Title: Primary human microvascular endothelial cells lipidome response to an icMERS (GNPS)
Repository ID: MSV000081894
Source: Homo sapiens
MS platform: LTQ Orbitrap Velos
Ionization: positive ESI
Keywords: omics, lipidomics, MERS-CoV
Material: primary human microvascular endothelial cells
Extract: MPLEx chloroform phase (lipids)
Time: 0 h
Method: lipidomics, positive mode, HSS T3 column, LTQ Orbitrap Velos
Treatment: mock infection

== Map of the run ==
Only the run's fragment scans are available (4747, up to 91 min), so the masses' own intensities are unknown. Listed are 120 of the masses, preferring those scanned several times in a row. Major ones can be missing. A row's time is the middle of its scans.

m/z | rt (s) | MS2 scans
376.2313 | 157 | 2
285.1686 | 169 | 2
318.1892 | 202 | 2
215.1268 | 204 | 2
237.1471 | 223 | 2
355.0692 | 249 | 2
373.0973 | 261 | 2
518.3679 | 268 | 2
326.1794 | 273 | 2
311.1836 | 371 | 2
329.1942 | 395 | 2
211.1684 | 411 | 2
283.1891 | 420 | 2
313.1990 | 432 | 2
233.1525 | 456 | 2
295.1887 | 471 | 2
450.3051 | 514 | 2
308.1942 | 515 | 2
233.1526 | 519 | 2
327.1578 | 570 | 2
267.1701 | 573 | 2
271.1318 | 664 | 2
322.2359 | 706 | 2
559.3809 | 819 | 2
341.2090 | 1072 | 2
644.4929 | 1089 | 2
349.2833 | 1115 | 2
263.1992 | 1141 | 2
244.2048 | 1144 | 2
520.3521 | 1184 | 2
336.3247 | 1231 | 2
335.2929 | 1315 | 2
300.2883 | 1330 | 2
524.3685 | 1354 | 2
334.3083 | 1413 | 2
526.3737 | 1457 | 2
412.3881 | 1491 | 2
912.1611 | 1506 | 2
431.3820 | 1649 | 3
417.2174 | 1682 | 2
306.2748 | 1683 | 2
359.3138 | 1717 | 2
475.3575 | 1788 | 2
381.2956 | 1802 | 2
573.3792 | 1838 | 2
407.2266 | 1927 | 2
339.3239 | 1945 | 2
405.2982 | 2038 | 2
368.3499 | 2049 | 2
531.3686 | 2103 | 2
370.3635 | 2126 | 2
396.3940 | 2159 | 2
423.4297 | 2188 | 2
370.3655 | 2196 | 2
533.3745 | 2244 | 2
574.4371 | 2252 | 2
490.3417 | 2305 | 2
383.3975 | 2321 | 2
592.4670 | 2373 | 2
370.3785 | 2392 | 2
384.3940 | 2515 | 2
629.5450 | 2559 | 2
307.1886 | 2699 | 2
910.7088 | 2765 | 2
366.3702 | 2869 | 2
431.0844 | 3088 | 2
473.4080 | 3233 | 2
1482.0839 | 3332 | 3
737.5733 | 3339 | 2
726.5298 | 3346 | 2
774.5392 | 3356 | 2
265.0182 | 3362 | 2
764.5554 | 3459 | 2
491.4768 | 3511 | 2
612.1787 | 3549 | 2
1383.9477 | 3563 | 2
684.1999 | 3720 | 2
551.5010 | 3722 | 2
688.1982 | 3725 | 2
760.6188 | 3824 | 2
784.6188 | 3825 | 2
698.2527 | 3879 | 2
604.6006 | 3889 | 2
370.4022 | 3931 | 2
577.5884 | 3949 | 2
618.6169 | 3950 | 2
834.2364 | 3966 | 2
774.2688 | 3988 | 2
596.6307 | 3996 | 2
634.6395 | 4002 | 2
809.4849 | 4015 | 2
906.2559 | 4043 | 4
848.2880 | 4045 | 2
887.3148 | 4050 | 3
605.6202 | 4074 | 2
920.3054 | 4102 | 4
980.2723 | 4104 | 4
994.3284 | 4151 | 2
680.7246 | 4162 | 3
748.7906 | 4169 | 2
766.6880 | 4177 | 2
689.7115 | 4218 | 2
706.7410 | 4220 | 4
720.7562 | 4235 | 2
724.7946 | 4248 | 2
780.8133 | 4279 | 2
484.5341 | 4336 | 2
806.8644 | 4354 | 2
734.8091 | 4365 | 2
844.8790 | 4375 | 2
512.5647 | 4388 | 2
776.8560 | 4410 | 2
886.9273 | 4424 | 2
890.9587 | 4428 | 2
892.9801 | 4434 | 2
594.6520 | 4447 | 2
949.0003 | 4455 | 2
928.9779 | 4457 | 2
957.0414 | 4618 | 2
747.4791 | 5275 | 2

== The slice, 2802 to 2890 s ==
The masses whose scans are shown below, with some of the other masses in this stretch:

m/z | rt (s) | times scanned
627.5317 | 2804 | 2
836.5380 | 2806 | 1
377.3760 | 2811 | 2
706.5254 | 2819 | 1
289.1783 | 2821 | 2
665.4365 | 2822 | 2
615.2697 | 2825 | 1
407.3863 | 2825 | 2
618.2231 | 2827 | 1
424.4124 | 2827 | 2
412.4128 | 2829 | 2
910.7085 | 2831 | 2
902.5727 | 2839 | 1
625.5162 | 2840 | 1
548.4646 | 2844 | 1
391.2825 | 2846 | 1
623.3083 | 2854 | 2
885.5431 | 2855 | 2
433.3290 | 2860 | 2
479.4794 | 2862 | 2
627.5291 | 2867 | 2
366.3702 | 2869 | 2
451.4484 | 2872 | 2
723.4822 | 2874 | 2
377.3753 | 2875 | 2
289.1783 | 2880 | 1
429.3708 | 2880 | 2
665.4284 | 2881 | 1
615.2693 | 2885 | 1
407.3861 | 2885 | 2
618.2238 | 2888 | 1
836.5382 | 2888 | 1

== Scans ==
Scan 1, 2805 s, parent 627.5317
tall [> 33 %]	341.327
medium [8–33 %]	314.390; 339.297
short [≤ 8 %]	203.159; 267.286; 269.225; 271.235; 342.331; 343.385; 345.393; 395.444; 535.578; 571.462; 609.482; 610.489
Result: The ion is C41H71O4+. A better scan would help confirm this. Some main peaks are unassigned, so the spectrum may be mixed.

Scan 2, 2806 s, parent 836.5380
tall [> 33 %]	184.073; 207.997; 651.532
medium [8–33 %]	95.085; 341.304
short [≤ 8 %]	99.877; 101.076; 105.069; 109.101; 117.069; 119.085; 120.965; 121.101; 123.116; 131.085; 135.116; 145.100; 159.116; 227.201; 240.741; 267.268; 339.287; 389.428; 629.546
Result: [M+H]+ of PS 40:6, C46H78NO10P (rule-based lipid annotation).
Annotated peaks: 95.085 = C7H11+; 105.069 = C8H9+; 109.101 = C8H13+; 117.069 = C9H9+; 119.085 = C9H11+; 121.101 = C9H13+; 131.085 = C10H11+; 145.100 = C11H13+; 341.304 = C21H41O3+; 629.546 = C41H73O4+

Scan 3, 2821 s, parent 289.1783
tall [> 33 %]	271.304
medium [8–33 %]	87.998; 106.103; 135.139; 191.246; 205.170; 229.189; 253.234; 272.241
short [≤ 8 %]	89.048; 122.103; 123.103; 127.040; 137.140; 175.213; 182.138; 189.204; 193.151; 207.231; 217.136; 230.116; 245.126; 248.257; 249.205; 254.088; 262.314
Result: Best ion formula, uncertain: C18H25O3+. A better scan would help confirm this. Some main peaks are unassigned, so the spectrum may be mixed.

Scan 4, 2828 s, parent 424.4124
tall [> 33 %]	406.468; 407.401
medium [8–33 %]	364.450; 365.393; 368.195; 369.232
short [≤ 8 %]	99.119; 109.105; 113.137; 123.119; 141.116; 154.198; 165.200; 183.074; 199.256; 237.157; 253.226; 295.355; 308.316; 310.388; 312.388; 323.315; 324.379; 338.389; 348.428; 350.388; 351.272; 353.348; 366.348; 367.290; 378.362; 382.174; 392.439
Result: Best ion formula, uncertain: C27H54NO2+. A better scan would help confirm this. Some main peaks are unassigned, so the spectrum may be mixed.

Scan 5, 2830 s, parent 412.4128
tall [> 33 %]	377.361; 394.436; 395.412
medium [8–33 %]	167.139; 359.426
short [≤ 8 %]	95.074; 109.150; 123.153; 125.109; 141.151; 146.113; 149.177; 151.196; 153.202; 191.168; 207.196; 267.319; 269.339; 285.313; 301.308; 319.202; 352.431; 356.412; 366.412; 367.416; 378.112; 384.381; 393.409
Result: Best ion formula, uncertain: C26H54NO2+. Some main peaks are unassigned, so the spectrum may be mixed.

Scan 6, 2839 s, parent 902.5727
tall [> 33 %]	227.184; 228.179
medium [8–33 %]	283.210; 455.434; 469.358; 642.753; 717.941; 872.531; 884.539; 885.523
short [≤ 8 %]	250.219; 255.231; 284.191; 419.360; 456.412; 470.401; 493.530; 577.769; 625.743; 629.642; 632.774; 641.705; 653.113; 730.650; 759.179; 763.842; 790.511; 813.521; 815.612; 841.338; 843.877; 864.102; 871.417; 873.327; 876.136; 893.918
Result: Best ion formula, uncertain: C47H85NO13P+. Another ion of the same compound would help confirm this. Some main peaks are unassigned, so the spectrum may be mixed.

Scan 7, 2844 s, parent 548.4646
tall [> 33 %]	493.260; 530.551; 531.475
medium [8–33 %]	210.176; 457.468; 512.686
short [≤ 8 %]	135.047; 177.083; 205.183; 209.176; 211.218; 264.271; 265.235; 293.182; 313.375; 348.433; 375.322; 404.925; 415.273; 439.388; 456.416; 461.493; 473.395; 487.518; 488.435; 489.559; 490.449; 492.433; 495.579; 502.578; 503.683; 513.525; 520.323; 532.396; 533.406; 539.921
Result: Best ion formula, uncertain: C34H62NO4+. A better scan would help confirm this. Some main peaks are unassigned, so the spectrum may be mixed.

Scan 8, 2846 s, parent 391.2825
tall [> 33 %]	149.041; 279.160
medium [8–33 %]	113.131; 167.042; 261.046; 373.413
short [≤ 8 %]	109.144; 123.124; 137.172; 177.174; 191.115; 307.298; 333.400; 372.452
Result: Best ion formula, uncertain: C24H39O4+. Some main peaks are unassigned, so the spectrum may be mixed.

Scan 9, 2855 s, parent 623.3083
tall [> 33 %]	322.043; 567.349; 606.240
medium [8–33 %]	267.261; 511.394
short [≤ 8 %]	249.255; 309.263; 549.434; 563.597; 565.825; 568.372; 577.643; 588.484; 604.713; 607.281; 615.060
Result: Best ion formula, uncertain: C38H43N2O6+. Some main peaks are unassigned, so the spectrum may be mixed.

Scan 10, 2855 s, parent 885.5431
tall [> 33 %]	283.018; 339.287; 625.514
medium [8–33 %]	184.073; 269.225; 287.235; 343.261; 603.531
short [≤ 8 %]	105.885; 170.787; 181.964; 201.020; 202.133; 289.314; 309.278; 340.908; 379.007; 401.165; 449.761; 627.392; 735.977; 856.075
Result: C47H82O13P+; most likely C47H81O13P as [M+H]+. No structure assigned.
Annotated peaks: 269.225 = C20H29+; 287.235 = C20H31O+; 309.278 = C20H37O2+; 339.287 = C21H39O3+; 343.261 = C23H35O2+; 603.531 = C39H71O4+

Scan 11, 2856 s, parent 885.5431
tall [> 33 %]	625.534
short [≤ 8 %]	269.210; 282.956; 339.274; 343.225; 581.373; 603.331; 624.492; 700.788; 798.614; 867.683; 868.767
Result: C47H82O13P+; most likely C47H81O13P as [M+H]+. No structure assigned. A better scan would help confirm this.
Annotated peaks: 625.534 = C45H69O+

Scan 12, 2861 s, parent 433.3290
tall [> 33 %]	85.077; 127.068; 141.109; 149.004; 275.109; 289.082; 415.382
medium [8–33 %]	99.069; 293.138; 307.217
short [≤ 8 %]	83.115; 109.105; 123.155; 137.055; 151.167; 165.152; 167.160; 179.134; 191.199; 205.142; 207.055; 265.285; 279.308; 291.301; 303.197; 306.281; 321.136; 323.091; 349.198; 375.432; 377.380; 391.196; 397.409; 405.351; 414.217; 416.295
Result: The ion is C27H45O4+. A better scan would help confirm this. Some main peaks are unassigned, so the spectrum may be mixed.

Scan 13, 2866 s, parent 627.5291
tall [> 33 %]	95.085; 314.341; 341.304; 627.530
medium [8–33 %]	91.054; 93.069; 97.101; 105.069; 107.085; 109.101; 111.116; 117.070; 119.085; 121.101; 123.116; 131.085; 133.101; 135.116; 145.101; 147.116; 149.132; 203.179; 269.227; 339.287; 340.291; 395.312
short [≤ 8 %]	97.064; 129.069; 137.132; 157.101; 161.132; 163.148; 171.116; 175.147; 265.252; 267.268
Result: C41H71O4+; most likely C41H72O5 as [M+H-H2O]+. No structure assigned. Class: Glycerolipids.
Annotated peaks: 91.054 = C7H7+; 93.069 = C7H9+; 95.085 = C7H11+; 97.064 = C6H9O+; 97.101 = C7H13+; 105.069 = C8H9+; 107.085 = C8H11+; 109.101 = C8H13+; 111.116 = C8H15+; 117.070 = C9H9+; 119.085 = C9H11+; 121.101 = C9H13+; 123.116 = C9H15+; 129.069 = C10H9+; 131.085 = C10H11+; 133.101 = C10H13+; 135.116 = C10H15+; 137.132 = C10H17+; 145.101 = C11H13+; 147.116 = C11H15+; 149.132 = C11H17+; 157.101 = C12H13+; 161.132 = C12H17+; 163.148 = C12H19+; 171.116 = C13H15+; 175.147 = C13H19+; 203.179 = C15H23+; 265.252 = C18H33O+; 267.268 = C18H35O+; 269.227 = C20H29+; 339.287 = C21H39O3+; 341.304 = C21H41O3+; 627.530 = C41H71O4+ precursor

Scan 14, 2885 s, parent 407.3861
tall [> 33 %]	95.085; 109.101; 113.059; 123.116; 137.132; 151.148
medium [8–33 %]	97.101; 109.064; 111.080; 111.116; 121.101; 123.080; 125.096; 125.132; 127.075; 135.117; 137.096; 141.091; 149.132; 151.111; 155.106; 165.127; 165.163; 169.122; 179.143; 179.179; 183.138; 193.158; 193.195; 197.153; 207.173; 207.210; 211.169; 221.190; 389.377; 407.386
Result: The ion is C27H51O2+.
Annotated peaks: 95.085 = C7H11+; 97.101 = C7H13+; 109.064 = C7H9O+; 109.101 = C8H13+; 111.080 = C7H11O+; 111.116 = C8H15+; 113.059 = C6H9O2+; 121.101 = C9H13+; 123.080 = C8H11O+; 123.116 = C9H15+; 125.096 = C8H13O+; 125.132 = C9H17+; 127.075 = C7H11O2+; 135.117 = C10H15+; 137.096 = C9H13O+; 137.132 = C10H17+; 141.091 = C8H13O2+; 149.132 = C11H17+; 151.111 = C10H15O+; 151.148 = C11H19+; 155.106 = C9H15O2+; 165.127 = C11H17O+; 165.163 = C12H21+; 169.122 = C10H17O2+; 179.143 = C12H19O+; 179.179 = C13H23+; 183.138 = C11H19O2+; 193.158 = C13H21O+; 193.195 = C14H25+; 197.153 = C12H21O2+; 207.173 = C14H23O+; 207.210 = C15H27+; 211.169 = C13H23O2+; 221.190 = C15H25O+; 389.377 = C27H49O+ (H2O lost); 407.386 = C27H51O2+ precursor

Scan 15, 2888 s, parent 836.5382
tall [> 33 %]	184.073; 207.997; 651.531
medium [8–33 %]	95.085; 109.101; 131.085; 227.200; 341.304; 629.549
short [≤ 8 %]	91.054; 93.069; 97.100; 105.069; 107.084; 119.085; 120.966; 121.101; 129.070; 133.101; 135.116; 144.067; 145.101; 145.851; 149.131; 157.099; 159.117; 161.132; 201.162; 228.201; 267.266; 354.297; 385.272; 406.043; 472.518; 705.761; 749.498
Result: phosphatidylserine; PS 40:6; C46H78NO10P; [M+H]+.
Annotated peaks: 91.054 = C7H7+; 93.069 = C7H9+; 95.085 = C7H11+; 97.100 = C7H13+; 107.084 = C8H11+; 109.101 = C8H13+; 119.085 = C9H11+; 121.101 = C9H13+; 131.085 = C10H11+; 133.101 = C10H13+; 135.116 = C10H15+; 145.101 = C11H13+; 159.117 = C12H15+; 201.162 = C15H21+; 227.200 = C14H27O2+; 341.304 = C21H41O3+; 385.272 = C25H37O3+; 629.549 = C41H73O4+

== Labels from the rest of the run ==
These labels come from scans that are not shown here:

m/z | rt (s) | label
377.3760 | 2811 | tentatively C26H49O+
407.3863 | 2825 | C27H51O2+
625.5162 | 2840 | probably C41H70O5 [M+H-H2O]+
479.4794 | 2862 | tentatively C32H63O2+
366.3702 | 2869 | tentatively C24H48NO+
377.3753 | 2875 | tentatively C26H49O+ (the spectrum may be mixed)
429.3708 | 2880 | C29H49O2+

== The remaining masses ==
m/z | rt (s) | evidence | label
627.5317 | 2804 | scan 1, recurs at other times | probably C41H71O4+ (the spectrum may be mixed) (perhaps background, or a peak's tail)
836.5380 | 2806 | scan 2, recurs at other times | PS 40:6, C46H78NO10P [M+H]+ (perhaps background, or a peak's tail)
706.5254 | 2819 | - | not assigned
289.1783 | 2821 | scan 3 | tentatively C18H25O3+ (the spectrum may be mixed)
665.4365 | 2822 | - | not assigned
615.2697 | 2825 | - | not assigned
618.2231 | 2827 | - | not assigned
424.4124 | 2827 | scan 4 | tentatively C27H54NO2+ (the spectrum may be mixed)
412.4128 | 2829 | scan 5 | tentatively C26H54NO2+ (the spectrum may be mixed)
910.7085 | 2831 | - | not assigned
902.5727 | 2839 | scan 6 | tentatively C47H85NO13P+ (the spectrum may be mixed)
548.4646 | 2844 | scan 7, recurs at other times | tentatively C34H62NO4+ (the spectrum may be mixed) (perhaps background, or a peak's tail)
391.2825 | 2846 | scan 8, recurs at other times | tentatively C24H39O4+ (the spectrum may be mixed) (perhaps background, or a peak's tail)
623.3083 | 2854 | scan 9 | tentatively C38H43N2O6+ (the spectrum may be mixed)
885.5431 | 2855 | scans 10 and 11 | probably C47H81O13P [M+H]+
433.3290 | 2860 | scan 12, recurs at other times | probably C27H45O4+ (the spectrum may be mixed) (perhaps background, or a peak's tail)
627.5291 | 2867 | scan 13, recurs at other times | probably C41H72O5 [M+H-H2O]+ (perhaps background, or a peak's tail)
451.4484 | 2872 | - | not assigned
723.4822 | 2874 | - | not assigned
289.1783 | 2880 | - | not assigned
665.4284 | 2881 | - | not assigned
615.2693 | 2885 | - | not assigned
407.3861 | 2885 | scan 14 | C27H51O2+
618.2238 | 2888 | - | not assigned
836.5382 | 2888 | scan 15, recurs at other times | PS 40:6, C46H78NO10P [M+H]+ (perhaps background, or a peak's tail)